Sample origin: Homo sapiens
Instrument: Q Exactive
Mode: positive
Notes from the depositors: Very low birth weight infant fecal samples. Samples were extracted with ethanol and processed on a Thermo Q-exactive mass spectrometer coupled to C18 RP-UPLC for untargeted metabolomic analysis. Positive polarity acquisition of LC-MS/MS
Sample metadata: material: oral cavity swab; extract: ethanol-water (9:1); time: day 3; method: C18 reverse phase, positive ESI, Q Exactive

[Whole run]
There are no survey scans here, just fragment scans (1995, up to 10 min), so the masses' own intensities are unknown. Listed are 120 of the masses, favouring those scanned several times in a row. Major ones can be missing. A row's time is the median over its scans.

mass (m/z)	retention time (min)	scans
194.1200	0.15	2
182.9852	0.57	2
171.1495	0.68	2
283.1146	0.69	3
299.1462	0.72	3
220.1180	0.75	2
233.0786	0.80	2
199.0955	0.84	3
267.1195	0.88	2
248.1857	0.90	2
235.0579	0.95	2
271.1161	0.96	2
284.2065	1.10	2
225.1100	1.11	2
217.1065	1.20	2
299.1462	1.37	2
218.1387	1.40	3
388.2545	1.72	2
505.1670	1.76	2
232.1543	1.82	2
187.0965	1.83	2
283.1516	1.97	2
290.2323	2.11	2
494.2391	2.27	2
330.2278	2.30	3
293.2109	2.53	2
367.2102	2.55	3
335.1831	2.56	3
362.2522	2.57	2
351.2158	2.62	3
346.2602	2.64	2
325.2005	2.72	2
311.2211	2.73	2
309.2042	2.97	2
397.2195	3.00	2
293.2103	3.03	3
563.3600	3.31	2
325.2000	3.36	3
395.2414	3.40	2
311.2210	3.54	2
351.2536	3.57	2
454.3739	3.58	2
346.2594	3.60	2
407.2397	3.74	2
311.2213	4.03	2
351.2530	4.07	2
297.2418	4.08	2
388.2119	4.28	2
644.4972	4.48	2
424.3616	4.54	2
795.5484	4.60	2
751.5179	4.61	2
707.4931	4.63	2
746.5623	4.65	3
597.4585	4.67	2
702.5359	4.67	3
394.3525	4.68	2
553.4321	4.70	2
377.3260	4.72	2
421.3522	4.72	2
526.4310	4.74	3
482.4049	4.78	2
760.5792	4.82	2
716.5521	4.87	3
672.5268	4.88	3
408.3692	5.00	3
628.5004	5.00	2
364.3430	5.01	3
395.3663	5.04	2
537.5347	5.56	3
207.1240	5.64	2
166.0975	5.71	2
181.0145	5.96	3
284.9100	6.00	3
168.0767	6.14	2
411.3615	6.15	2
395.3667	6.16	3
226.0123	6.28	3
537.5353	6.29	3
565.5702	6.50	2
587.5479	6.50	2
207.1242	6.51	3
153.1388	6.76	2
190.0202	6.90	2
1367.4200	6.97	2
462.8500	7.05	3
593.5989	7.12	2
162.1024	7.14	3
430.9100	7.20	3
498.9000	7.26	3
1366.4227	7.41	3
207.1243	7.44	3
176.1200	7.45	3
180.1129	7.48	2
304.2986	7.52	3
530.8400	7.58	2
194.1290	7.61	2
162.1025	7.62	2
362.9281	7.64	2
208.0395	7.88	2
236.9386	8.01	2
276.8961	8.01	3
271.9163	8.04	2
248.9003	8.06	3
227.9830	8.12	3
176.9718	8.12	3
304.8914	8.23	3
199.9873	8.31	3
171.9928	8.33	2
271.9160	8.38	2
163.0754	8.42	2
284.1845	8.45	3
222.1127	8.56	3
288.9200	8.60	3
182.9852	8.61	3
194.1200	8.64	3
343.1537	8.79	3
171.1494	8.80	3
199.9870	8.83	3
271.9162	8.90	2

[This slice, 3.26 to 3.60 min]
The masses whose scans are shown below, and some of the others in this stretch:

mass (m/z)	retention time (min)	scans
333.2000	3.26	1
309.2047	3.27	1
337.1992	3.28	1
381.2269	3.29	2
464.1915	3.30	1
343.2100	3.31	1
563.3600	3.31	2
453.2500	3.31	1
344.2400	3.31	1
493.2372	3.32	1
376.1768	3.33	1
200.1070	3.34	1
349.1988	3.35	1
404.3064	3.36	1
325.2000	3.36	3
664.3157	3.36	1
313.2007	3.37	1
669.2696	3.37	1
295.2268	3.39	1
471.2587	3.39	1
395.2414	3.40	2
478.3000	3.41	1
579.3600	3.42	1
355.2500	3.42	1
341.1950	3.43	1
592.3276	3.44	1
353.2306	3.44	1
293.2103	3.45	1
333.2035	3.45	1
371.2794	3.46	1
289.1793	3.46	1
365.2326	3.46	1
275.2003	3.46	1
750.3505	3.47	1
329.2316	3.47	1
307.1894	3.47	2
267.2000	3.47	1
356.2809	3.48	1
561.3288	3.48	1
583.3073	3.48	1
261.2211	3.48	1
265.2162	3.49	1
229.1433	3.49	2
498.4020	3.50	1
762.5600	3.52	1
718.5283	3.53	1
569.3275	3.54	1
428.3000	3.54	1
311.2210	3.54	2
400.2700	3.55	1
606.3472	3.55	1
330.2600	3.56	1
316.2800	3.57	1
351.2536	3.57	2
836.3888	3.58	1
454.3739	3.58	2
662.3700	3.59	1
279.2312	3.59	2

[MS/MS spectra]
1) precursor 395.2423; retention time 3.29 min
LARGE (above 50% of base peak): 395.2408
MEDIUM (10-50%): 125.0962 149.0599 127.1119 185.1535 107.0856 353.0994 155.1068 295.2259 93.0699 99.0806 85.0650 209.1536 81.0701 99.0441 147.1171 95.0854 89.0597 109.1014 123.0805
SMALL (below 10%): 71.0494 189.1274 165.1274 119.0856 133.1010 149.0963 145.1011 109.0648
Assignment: Best ion formula, uncertain: C22H35O6+. This spectrum alone may not be enough to confirm it.
Peak assignments:
- 71.0494 C4H7O+
- 81.0701 C6H9+
- 85.0650 C5H9O+
- 93.0699 C7H9+
- 95.0854 C7H11+
- 99.0441 C5H7O2+
- 99.0806 C6H11O+
- 107.0856 C8H11+
- 109.0648 C7H9O+
- 109.1014 C8H13+
- 119.0856 C9H11+
- 123.0805 C8H11O+
- 125.0962 C8H13O+
- 127.1119 C8H15O+
- 133.1010 C10H13+
- 145.1011 C11H13+
- 147.1171 C11H15+
- 149.0599 C9H9O2+
- 149.0963 C10H13O+
- 155.1068 C9H15O2+
- 165.1274 C11H17O+
- 185.1535 C11H21O2+
- 189.1274 C13H17O+
- 209.1536 C13H21O2+
- 295.2259 C18H31O3+
- 395.2408 C22H35O6+ (precursor)

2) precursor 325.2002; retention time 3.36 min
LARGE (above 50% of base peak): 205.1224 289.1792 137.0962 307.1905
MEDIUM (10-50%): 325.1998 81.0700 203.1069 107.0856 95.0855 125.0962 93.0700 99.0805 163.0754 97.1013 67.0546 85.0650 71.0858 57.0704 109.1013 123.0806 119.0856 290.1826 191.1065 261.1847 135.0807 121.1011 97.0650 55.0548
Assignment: Composition C18H29O5+; not identified further.
Peak assignments:
- 55.0548 C4H7+
- 57.0704 C4H9+
- 67.0546 C5H7+
- 71.0858 C5H11+
- 81.0700 C6H9+
- 85.0650 C5H9O+
- 93.0700 C7H9+
- 95.0855 C7H11+
- 97.0650 C6H9O+
- 97.1013 C7H13+
- 99.0805 C6H11O+
- 107.0856 C8H11+
- 109.1013 C8H13+
- 119.0856 C9H11+
- 121.1011 C9H13+
- 123.0806 C8H11O+
- 125.0962 C8H13O+
- 135.0807 C9H11O+
- 137.0962 C9H13O+
- 163.0754 C10H11O2+
- 191.1065 C12H15O2+
- 205.1224 C13H17O2+
- 261.1847 C17H25O2+
- 289.1792 C18H25O3+
- 307.1905 C18H27O4+
- 325.1998 C18H29O5+ (precursor)

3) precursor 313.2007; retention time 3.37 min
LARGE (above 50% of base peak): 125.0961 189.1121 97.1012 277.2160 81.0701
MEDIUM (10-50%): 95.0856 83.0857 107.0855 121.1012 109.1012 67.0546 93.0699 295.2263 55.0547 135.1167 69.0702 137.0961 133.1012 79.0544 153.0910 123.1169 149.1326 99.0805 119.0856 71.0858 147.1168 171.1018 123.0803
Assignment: Best ion formula, uncertain: C17H29O5+.
Peak assignments:
- 55.0547 C4H7+
- 67.0546 C5H7+
- 69.0702 C5H9+
- 71.0858 C5H11+
- 79.0544 C6H7+
- 81.0701 C6H9+
- 83.0857 C6H11+
- 93.0699 C7H9+
- 95.0856 C7H11+
- 97.1012 C7H13+
- 99.0805 C6H11O+
- 107.0855 C8H11+
- 109.1012 C8H13+
- 119.0856 C9H11+
- 121.1012 C9H13+
- 123.0803 C8H11O+
- 123.1169 C9H15+
- 125.0961 C8H13O+
- 133.1012 C10H13+
- 135.1167 C10H15+
- 137.0961 C9H13O+
- 147.1168 C11H15+
- 149.1326 C11H17+
- 153.0910 C9H13O2+
- 171.1018 C9H15O3+
- 189.1121 C9H17O4+

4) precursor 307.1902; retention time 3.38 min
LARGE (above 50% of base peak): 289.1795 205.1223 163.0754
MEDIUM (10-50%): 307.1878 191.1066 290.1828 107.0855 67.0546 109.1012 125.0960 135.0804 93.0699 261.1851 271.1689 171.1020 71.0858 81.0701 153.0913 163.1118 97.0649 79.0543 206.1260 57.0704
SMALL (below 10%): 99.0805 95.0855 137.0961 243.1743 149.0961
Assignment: Composition C18H27O4+; not identified further.
Peak assignments:
- 57.0704 C4H9+
- 67.0546 C5H7+
- 71.0858 C5H11+
- 79.0543 C6H7+
- 81.0701 C6H9+
- 93.0699 C7H9+
- 95.0855 C7H11+
- 97.0649 C6H9O+
- 99.0805 C6H11O+
- 107.0855 C8H11+
- 109.1012 C8H13+
- 125.0960 C8H13O+
- 135.0804 C9H11O+
- 137.0961 C9H13O+
- 149.0961 C10H13O+
- 153.0913 C9H13O2+
- 163.0754 C10H11O2+
- 163.1118 C11H15O+
- 171.1020 C9H15O3+
- 191.1066 C12H15O2+
- 205.1223 C13H17O2+
- 243.1743 C17H23O+
- 261.1851 C17H25O2+
- 271.1689 C18H23O2+
- 289.1795 C18H25O3+
- 307.1878 C18H27O4+ (precursor)

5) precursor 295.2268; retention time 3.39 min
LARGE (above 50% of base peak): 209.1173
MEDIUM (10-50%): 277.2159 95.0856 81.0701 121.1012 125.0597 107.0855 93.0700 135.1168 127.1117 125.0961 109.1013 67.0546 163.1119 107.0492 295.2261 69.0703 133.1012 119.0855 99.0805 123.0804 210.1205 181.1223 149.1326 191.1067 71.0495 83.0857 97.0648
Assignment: Best ion formula, uncertain: C18H31O3+.
Peak assignments:
- 67.0546 C5H7+
- 69.0703 C5H9+
- 71.0495 C4H7O+
- 81.0701 C6H9+
- 83.0857 C6H11+
- 93.0700 C7H9+
- 95.0856 C7H11+
- 97.0648 C6H9O+
- 99.0805 C6H11O+
- 107.0492 C7H7O+
- 107.0855 C8H11+
- 109.1013 C8H13+
- 119.0855 C9H11+
- 121.1012 C9H13+
- 123.0804 C8H11O+
- 125.0597 C7H9O2+
- 125.0961 C8H13O+
- 127.1117 C8H15O+
- 133.1012 C10H13+
- 135.1168 C10H15+
- 149.1326 C11H17+
- 163.1119 C11H15O+
- 181.1223 C11H17O2+
- 209.1173 C12H17O3+
- 277.2159 C18H29O2+
- 295.2261 C18H31O3+ (precursor)

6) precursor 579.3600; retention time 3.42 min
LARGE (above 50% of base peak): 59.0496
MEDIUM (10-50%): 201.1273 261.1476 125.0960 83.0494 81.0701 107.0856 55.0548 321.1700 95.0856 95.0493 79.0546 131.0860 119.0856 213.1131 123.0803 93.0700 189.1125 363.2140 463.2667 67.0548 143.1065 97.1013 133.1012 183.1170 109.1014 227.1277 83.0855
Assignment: Best ion formula, uncertain: C28H52NO11+. The selected precursor is its M+1 isotope peak.

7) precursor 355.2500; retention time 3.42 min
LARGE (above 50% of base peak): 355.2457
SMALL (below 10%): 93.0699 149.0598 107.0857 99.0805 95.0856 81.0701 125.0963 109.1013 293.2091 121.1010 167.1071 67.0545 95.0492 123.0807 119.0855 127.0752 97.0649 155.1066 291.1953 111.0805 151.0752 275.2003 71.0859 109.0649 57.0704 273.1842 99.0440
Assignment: Best ion formula, uncertain: C20H35O5+. This scan alone may not settle the call.
Peak assignments:
- 57.0704 C4H9+
- 67.0545 C5H7+
- 71.0859 C5H11+
- 81.0701 C6H9+
- 93.0699 C7H9+
- 95.0492 C6H7O+
- 95.0856 C7H11+
- 97.0649 C6H9O+
- 99.0440 C5H7O2+
- 99.0805 C6H11O+
- 107.0857 C8H11+
- 109.0649 C7H9O+
- 109.1013 C8H13+
- 111.0805 C7H11O+
- 119.0855 C9H11+
- 121.1010 C9H13+
- 123.0807 C8H11O+
- 125.0963 C8H13O+
- 127.0752 C7H11O2+
- 149.0598 C9H9O2+
- 151.0752 C9H11O2+
- 155.1066 C9H15O2+
- 167.1071 C10H15O2+
- 273.1842 C18H25O2+
- 275.2003 C18H27O2+
- 291.1953 C18H27O3+
- 293.2091 C18H29O3+
- 355.2457 C20H35O5+ (precursor)

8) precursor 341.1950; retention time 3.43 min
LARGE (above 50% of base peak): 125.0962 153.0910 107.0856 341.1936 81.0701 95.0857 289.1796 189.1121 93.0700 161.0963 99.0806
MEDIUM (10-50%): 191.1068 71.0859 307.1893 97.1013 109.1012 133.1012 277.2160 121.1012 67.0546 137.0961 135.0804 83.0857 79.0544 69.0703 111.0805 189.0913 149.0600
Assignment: Best ion formula, uncertain: C18H29O6+. This scan alone may not settle the call.
Peak assignments:
- 67.0546 C5H7+
- 69.0703 C5H9+
- 71.0859 C5H11+
- 79.0544 C6H7+
- 81.0701 C6H9+
- 83.0857 C6H11+
- 93.0700 C7H9+
- 95.0857 C7H11+
- 97.1013 C7H13+
- 99.0806 C6H11O+
- 107.0856 C8H11+
- 109.1012 C8H13+
- 111.0805 C7H11O+
- 121.1012 C9H13+
- 125.0962 C8H13O+
- 133.1012 C10H13+
- 135.0804 C9H11O+
- 137.0961 C9H13O+
- 149.0600 C9H9O2+
- 153.0910 C9H13O2+
- 161.0963 C11H13O+
- 189.1121 C9H17O4+
- 191.1068 C12H15O2+
- 341.1936 C18H29O6+ (precursor)

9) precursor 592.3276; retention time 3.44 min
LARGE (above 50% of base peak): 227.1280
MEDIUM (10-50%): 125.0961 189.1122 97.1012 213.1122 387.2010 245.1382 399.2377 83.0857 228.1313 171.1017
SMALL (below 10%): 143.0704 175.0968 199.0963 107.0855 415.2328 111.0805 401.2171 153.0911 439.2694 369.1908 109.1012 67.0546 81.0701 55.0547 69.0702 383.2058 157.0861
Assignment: Best ion formula, uncertain: C28H50NO12+.
Peak assignments:
- 55.0547 C4H7+
- 67.0546 C5H7+
- 69.0702 C5H9+
- 81.0701 C6H9+
- 83.0857 C6H11+
- 97.1012 C7H13+
- 107.0855 C8H11+
- 109.1012 C8H13+
- 111.0805 C7H11O+
- 125.0961 C8H13O+
- 143.0704 C7H11O3+
- 153.0911 C9H13O2+
- 157.0861 C8H13O3+
- 171.1017 C9H15O3+
- 175.0968 C8H15O4+
- 189.1122 C9H17O4+
- 199.0963 C10H15O4+
- 213.1122 C11H17O4+
- 227.1280 C12H19O4+
- 245.1382 C12H21O5+
- 369.1908 C19H29O7+
- 383.2058 C20H31O7+
- 387.2010 C19H31O8+
- 399.2377 C21H35O7+
- 401.2171 C20H33O8+
- 415.2328 C21H35O8+
- 439.2694 C24H39O7+

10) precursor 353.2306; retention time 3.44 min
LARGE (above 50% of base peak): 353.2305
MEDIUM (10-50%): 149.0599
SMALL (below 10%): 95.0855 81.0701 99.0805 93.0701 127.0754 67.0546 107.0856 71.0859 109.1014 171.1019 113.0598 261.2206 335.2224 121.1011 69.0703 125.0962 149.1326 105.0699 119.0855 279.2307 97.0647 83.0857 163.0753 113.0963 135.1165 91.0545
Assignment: Best ion formula, uncertain: C18H34NaO5+.
Peak assignments:
- 67.0546 C5H7+
- 69.0703 C5H9+
- 71.0859 C5H11+
- 81.0701 C6H9+
- 83.0857 C6H11+
- 91.0545 C7H7+
- 93.0701 C7H9+
- 95.0855 C7H11+
- 97.0647 C6H9O+
- 99.0805 C6H11O+
- 105.0699 C8H9+
- 107.0856 C8H11+
- 109.1014 C8H13+
- 113.0598 C6H9O2+
- 113.0963 C7H13O+
- 119.0855 C9H11+
- 121.1011 C9H13+
- 125.0962 C8H13O+
- 127.0754 C7H11O2+
- 135.1165 C10H15+
- 149.0599 C9H9O2+
- 149.1326 C11H17+
- 163.0753 C10H11O2+
- 171.1019 C9H15O3+
- 279.2307 C16H32NaO2+
- 353.2305 C18H34NaO5+ (precursor)

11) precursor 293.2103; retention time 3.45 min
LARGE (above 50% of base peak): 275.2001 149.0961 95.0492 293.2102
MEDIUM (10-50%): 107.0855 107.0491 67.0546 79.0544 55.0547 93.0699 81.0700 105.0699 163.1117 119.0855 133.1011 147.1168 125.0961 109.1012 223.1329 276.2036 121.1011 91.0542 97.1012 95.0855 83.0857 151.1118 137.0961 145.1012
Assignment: Composition C18H29O3+; not identified further.
Peak assignments:
- 55.0547 C4H7+
- 67.0546 C5H7+
- 79.0544 C6H7+
- 81.0700 C6H9+
- 83.0857 C6H11+
- 91.0542 C7H7+
- 93.0699 C7H9+
- 95.0492 C6H7O+
- 95.0855 C7H11+
- 97.1012 C7H13+
- 105.0699 C8H9+
- 107.0491 C7H7O+
- 107.0855 C8H11+
- 109.1012 C8H13+
- 119.0855 C9H11+
- 121.1011 C9H13+
- 125.0961 C8H13O+
- 133.1011 C10H13+
- 137.0961 C9H13O+
- 145.1012 C11H13+
- 147.1168 C11H15+
- 149.0961 C10H13O+
- 151.1118 C10H15O+
- 163.1117 C11H15O+
- 223.1329 C13H19O3+
- 275.2001 C18H27O2+
- 293.2102 C18H29O3+ (precursor)

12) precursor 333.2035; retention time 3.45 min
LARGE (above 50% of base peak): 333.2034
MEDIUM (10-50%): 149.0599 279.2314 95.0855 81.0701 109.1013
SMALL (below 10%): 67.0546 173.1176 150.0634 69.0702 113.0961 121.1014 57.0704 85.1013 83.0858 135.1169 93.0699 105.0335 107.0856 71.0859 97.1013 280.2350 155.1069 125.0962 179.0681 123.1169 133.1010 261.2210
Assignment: Best ion formula, uncertain: C18H30NaO4+.
Peak assignments:
- 57.0704 C4H9+
- 67.0546 C5H7+
- 69.0702 C5H9+
- 71.0859 C5H11+
- 81.0701 C6H9+
- 83.0858 C6H11+
- 85.1013 C6H13+
- 93.0699 C7H9+
- 95.0855 C7H11+
- 97.1013 C7H13+
- 105.0335 C7H5O+
- 107.0856 C8H11+
- 109.1013 C8H13+
- 113.0961 C7H13O+
- 121.1014 C9H13+
- 123.1169 C9H15+
- 125.0962 C8H13O+
- 133.1010 C10H13+
- 135.1169 C10H15+
- 149.0599 C9H9O2+
- 155.1069 C9H15O2+
- 173.1176 C9H17O3+
- 179.0681 C8H12NaO3+
- 333.2034 C18H30NaO4+ (precursor)

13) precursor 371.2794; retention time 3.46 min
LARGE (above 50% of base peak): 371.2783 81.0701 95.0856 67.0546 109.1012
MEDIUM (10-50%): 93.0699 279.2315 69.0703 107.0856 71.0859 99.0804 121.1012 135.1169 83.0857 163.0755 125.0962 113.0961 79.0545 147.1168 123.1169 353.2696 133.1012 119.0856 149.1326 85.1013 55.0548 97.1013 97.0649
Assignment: Ion C21H39O5+, likely [M+H]+ of C21H38O5; structure open.
Peak assignments:
- 55.0548 C4H7+
- 67.0546 C5H7+
- 69.0703 C5H9+
- 71.0859 C5H11+
- 79.0545 C6H7+
- 81.0701 C6H9+
- 83.0857 C6H11+
- 85.1013 C6H13+
- 93.0699 C7H9+
- 95.0856 C7H11+
- 97.0649 C6H9O+
- 97.1013 C7H13+
- 99.0804 C6H11O+
- 107.0856 C8H11+
- 109.1012 C8H13+
- 113.0961 C7H13O+
- 119.0856 C9H11+
- 121.1012 C9H13+
- 123.1169 C9H15+
- 125.0962 C8H13O+
- 133.1012 C10H13+
- 135.1169 C10H15+
- 147.1168 C11H15+
- 149.1326 C11H17+
- 163.0755 C10H11O2+
- 279.2315 C18H31O2+
- 353.2696 C21H37O4+
- 371.2783 C21H39O5+ (precursor)

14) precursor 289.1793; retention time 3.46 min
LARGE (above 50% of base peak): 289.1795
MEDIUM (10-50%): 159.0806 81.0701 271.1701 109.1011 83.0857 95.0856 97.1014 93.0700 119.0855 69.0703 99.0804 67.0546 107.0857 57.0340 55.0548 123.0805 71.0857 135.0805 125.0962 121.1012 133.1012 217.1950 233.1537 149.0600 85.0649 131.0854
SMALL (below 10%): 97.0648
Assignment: Composition C18H25O3+; not identified further.
Peak assignments:
- 55.0548 C4H7+
- 57.0340 C3H5O+
- 67.0546 C5H7+
- 69.0703 C5H9+
- 71.0857 C5H11+
- 81.0701 C6H9+
- 83.0857 C6H11+
- 85.0649 C5H9O+
- 93.0700 C7H9+
- 95.0856 C7H11+
- 97.0648 C6H9O+
- 97.1014 C7H13+
- 99.0804 C6H11O+
- 107.0857 C8H11+
- 109.1011 C8H13+
- 119.0855 C9H11+
- 121.1012 C9H13+
- 123.0805 C8H11O+
- 125.0962 C8H13O+
- 131.0854 C10H11+
- 133.1012 C10H13+
- 135.0805 C9H11O+
- 149.0600 C9H9O2+
- 159.0806 C11H11O+
- 217.1950 C16H25+
- 233.1537 C15H21O2+
- 271.1701 C18H23O2+
- 289.1795 C18H25O3+ (precursor)

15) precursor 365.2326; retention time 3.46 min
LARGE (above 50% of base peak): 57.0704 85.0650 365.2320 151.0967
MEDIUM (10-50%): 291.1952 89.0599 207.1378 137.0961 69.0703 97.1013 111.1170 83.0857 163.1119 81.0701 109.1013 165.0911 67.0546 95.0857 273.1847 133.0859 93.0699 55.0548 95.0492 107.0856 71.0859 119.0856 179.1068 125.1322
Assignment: Composition C21H33O5+; not identified further. This scan alone may not settle the call.
Peak assignments:
- 55.0548 C4H7+
- 57.0704 C4H9+
- 67.0546 C5H7+
- 69.0703 C5H9+
- 71.0859 C5H11+
- 81.0701 C6H9+
- 83.0857 C6H11+
- 85.0650 C5H9O+
- 93.0699 C7H9+
- 95.0492 C6H7O+
- 95.0857 C7H11+
- 97.1013 C7H13+
- 107.0856 C8H11+
- 109.1013 C8H13+
- 111.1170 C8H15+
- 119.0856 C9H11+
- 125.1322 C9H17+
- 137.0961 C9H13O+
- 151.0967 C6H15O4+
- 163.1119 C11H15O+
- 165.0911 C10H13O2+
- 179.1068 C11H15O2+
- 207.1378 C13H19O2+
- 273.1847 C18H25O2+
- 291.1952 C18H27O3+
- 365.2320 C21H33O5+ (precursor)

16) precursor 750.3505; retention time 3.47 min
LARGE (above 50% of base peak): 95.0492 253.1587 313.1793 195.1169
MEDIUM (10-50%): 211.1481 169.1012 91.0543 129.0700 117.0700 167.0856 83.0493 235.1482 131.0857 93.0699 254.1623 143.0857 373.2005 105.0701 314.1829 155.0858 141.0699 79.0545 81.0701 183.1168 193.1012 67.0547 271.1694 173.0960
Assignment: Ion C34H56NO17+, likely [M+NH4]+ of C34H52O17; structure open.
Peak assignments:
- 67.0547 C5H7+
- 79.0545 C6H7+
- 81.0701 C6H9+
- 83.0493 C5H7O+
- 91.0543 C7H7+
- 93.0699 C7H9+
- 95.0492 C6H7O+
- 105.0701 C8H9+
- 117.0700 C9H9+
- 129.0700 C10H9+
- 131.0857 C10H11+
- 141.0699 C11H9+
- 143.0857 C11H11+
- 155.0858 C12H11+
- 167.0856 C13H11+
- 169.1012 C13H13+
- 173.0960 C12H13O+
- 183.1168 C14H15+
- 193.1012 C15H13+
- 195.1169 C15H15+
- 211.1481 C16H19+
- 235.1482 C18H19+
- 253.1587 C18H21O+
- 271.1694 C18H23O2+
- 313.1793 C20H25O3+
- 373.2005 C22H29O5+

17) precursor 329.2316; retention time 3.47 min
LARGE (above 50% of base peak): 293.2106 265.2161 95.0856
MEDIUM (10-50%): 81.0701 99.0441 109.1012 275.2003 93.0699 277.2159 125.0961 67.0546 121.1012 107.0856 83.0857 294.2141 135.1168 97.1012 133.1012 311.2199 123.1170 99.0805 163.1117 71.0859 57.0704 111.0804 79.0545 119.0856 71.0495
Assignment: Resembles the [M+H-H2O]+ spectrum of 8-hydroxy-8-(3-octyloxiran-2-yl)octanoic acid (CCCCCCCCC1OC1C(O)CCCCCCC(=O)O, m/z 297.2424); the precursor differs by +O2. That gives C18H33O5+. The formula is firmer than the structure.
Peak assignments:
- 57.0704 C4H9+
- 67.0546 C5H7+
- 71.0859 C5H11+
- 79.0545 C6H7+
- 81.0701 C6H9+
- 83.0857 C6H11+
- 93.0699 C7H9+
- 95.0856 C7H11+
- 97.1012 C7H13+
- 99.0441 C5H7O2+
- 107.0856 C8H11+
- 109.1012 C8H13+
- 111.0804 C7H11O+
- 119.0856 C9H11+
- 121.1012 C9H13+
- 123.1170 C9H15+
- 125.0961 C8H13O+
- 135.1168 C10H15+
- 163.1117 C11H15O+
- 265.2161 C17H29O2+
- 275.2003 C18H27O2+
- 293.2106 C18H29O3+
- 311.2199 C18H31O4+

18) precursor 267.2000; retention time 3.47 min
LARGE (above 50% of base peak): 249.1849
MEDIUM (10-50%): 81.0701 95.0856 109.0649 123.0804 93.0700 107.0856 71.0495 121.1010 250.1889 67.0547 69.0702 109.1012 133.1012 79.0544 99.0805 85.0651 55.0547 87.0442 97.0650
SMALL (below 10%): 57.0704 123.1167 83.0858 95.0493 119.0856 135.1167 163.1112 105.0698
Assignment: By mass alone: 67.0547 C5H7+, 57.0704 C4H9+, 55.0547 C4H7+.

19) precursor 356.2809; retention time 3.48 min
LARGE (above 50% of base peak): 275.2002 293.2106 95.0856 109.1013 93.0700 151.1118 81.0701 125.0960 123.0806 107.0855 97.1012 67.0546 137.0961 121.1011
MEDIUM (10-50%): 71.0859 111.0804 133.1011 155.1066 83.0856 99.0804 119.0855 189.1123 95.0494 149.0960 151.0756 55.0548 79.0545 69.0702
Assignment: Best ion formula, uncertain: C20H38NO4+.
Peak assignments:
- 55.0548 C4H7+
- 67.0546 C5H7+
- 69.0702 C5H9+
- 71.0859 C5H11+
- 79.0545 C6H7+
- 81.0701 C6H9+
- 83.0856 C6H11+
- 93.0700 C7H9+
- 95.0494 C6H7O+
- 95.0856 C7H11+
- 97.1012 C7H13+
- 99.0804 C6H11O+
- 107.0855 C8H11+
- 109.1013 C8H13+
- 111.0804 C7H11O+
- 119.0855 C9H11+
- 121.1011 C9H13+
- 123.0806 C8H11O+
- 125.0960 C8H13O+
- 133.1011 C10H13+
- 137.0961 C9H13O+
- 149.0960 C10H13O+
- 151.0756 C9H11O2+
- 151.1118 C10H15O+
- 155.1066 C9H15O2+
- 189.1123 C9H17O4+
- 275.2002 C18H27O2+
- 293.2106 C18H29O3+

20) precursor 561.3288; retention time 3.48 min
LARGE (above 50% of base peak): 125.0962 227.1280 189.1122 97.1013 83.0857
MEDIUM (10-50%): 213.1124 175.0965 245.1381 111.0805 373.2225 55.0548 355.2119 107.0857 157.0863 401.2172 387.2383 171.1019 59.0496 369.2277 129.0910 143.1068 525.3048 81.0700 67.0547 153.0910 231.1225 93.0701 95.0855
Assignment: Best ion formula, uncertain: C28H49O11+.
Peak assignments:
- 55.0548 C4H7+
- 59.0496 C3H7O+
- 67.0547 C5H7+
- 81.0700 C6H9+
- 83.0857 C6H11+
- 93.0701 C7H9+
- 95.0855 C7H11+
- 97.1013 C7H13+
- 107.0857 C8H11+
- 111.0805 C7H11O+
- 125.0962 C8H13O+
- 129.0910 C7H13O2+
- 143.1068 C8H15O2+
- 153.0910 C9H13O2+
- 157.0863 C8H13O3+
- 171.1019 C9H15O3+
- 175.0965 C8H15O4+
- 189.1122 C9H17O4+
- 213.1124 C11H17O4+
- 227.1280 C12H19O4+
- 231.1225 C11H19O5+
- 245.1381 C12H21O5+
- 355.2119 C19H31O6+
- 369.2277 C20H33O6+
- 373.2225 C19H33O7+
- 387.2383 C20H35O7+
- 401.2172 C20H33O8+
- 525.3048 C28H45O9+

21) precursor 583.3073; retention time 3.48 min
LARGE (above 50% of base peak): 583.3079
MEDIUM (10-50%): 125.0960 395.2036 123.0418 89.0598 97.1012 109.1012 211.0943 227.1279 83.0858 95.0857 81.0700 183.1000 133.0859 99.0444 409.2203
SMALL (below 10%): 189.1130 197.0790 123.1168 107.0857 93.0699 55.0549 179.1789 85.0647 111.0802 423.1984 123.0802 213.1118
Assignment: Best ion formula, uncertain: C28H48NaO11+.
Peak assignments:
- 55.0549 C4H7+
- 81.0700 C6H9+
- 83.0858 C6H11+
- 85.0647 C5H9O+
- 89.0598 C4H9O2+
- 93.0699 C7H9+
- 95.0857 C7H11+
- 97.1012 C7H13+
- 99.0444 C5H7O2+
- 107.0857 C8H11+
- 109.1012 C8H13+
- 111.0802 C7H11O+
- 123.0418 C5H8NaO2+
- 123.0802 C8H11O+
- 123.1168 C9H15+
- 125.0960 C8H13O+
- 133.0859 C6H13O3+
- 179.1789 C13H23+
- 183.1000 C8H16NaO3+
- 189.1130 C9H17O4+
- 197.0790 C8H14NaO4+
- 211.0943 C9H16NaO4+
- 213.1118 C11H17O4+
- 227.1279 C12H19O4+
- 423.1984 C20H32NaO8+
- 583.3079 C28H48NaO11+ (precursor)

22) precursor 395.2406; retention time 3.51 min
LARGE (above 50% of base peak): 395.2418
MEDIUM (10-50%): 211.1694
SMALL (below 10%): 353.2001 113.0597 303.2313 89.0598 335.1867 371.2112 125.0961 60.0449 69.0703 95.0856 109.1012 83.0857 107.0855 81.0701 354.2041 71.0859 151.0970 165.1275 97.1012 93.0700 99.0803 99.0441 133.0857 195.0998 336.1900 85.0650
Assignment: Best ion formula, uncertain: C22H35O6+. This scan alone may not settle the call.
Peak assignments:
- 69.0703 C5H9+
- 71.0859 C5H11+
- 81.0701 C6H9+
- 83.0857 C6H11+
- 85.0650 C5H9O+
- 93.0700 C7H9+
- 95.0856 C7H11+
- 97.1012 C7H13+
- 99.0441 C5H7O2+
- 99.0803 C6H11O+
- 107.0855 C8H11+
- 109.1012 C8H13+
- 113.0597 C6H9O2+
- 125.0961 C8H13O+
- 151.0970 C6H15O4+
- 165.1275 C11H17O+
- 211.1694 C13H23O2+
- 303.2313 C20H31O2+
- 335.1867 C19H27O5+
- 395.2418 C22H35O6+ (precursor)

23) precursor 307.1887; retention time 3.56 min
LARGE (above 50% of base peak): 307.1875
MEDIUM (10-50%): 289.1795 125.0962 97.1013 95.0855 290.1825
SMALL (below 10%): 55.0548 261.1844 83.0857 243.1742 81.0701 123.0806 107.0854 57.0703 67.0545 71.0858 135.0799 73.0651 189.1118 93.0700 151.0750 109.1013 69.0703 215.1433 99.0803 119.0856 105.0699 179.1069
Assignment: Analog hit: FA 18:2;O3 | [M+H-2H2O]+ | delta +13.9793 | +O -H2. Ion formula C18H27O4+. The link is tentative.
Peak assignments:
- 55.0548 C4H7+
- 67.0545 C5H7+
- 69.0703 C5H9+
- 81.0701 C6H9+
- 83.0857 C6H11+
- 93.0700 C7H9+
- 95.0855 C7H11+
- 97.1013 C7H13+
- 105.0699 C8H9+
- 107.0854 C8H11+
- 109.1013 C8H13+
- 119.0856 C9H11+
- 123.0806 C8H11O+
- 125.0962 C8H13O+
- 135.0799 C9H11O+
- 151.0750 C9H11O2+
- 189.1118 C9H17O4+
- 243.1742 C17H23O+
- 261.1844 C17H25O2+
- 289.1795 C18H25O3+
- 307.1875 C18H27O4+ (precursor)

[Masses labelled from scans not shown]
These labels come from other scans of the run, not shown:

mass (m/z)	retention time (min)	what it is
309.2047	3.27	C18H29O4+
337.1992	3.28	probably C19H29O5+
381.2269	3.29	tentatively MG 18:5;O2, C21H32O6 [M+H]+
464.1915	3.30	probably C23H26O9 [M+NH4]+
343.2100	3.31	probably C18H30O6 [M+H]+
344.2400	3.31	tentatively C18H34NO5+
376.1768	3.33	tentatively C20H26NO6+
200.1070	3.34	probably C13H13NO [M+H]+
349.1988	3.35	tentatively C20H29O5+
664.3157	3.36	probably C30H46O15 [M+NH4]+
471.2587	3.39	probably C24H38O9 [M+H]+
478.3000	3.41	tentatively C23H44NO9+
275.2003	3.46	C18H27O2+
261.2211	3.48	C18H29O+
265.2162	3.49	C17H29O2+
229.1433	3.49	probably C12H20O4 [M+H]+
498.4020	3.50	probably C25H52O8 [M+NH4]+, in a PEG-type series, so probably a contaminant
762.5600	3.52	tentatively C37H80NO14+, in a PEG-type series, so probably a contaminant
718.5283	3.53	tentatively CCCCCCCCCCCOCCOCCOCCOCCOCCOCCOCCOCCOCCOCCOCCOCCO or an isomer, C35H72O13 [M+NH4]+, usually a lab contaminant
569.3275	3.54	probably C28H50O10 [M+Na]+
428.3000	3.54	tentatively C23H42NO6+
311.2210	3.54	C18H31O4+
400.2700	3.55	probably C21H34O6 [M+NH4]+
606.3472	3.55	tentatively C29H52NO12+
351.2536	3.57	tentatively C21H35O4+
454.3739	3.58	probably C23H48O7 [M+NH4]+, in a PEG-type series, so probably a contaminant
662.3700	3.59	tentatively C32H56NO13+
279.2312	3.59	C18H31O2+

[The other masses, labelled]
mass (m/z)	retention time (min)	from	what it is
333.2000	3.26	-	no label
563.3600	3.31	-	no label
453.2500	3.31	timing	probably [M+H-H2O]+ of the molecule that gives 471.2587 (C24H38O9)
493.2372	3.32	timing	probably [M+Na]+ of the molecule that gives 471.2587 (C24H38O9)
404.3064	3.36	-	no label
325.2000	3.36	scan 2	C18H29O5+
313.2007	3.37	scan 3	tentatively C17H29O5+
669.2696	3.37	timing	probably [M+Na]+ of the molecule that gives 664.3157 (C30H46O15)
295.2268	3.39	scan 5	tentatively C18H31O3+
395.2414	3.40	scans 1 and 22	tentatively C22H35O6+
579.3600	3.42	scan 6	perhaps an isotope peak of C28H52NO11+
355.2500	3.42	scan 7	tentatively C20H35O5+
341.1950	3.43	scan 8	tentatively C18H29O6+
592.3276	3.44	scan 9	tentatively C28H50NO12+
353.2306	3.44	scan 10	tentatively C18H34NaO5+
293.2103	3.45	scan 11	C18H29O3+
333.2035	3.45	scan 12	tentatively C18H30NaO4+
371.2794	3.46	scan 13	probably C21H38O5 [M+H]+
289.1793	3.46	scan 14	C18H25O3+
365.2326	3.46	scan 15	probably C21H33O5+
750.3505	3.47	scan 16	probably C34H52O17 [M+NH4]+
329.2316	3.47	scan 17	C18H33O5+
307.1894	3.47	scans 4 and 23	C18H27O4+
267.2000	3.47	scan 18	no label
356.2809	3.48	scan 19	tentatively C20H38NO4+
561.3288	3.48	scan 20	tentatively C28H49O11+
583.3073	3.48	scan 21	tentatively C28H48NaO11+
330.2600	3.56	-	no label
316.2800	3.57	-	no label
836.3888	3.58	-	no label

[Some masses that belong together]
- At 3.36 min, 2 masses probably come from one molecule, C30H46O15: 664.3157 [M+NH4]+ and 669.2696 [M+Na]+.
- At 3.39 min, 3 masses probably come from one molecule, C24H38O9: 471.2587 [M+H]+, 493.2372 [M+Na]+ and 453.2500 [M+H-H2O]+.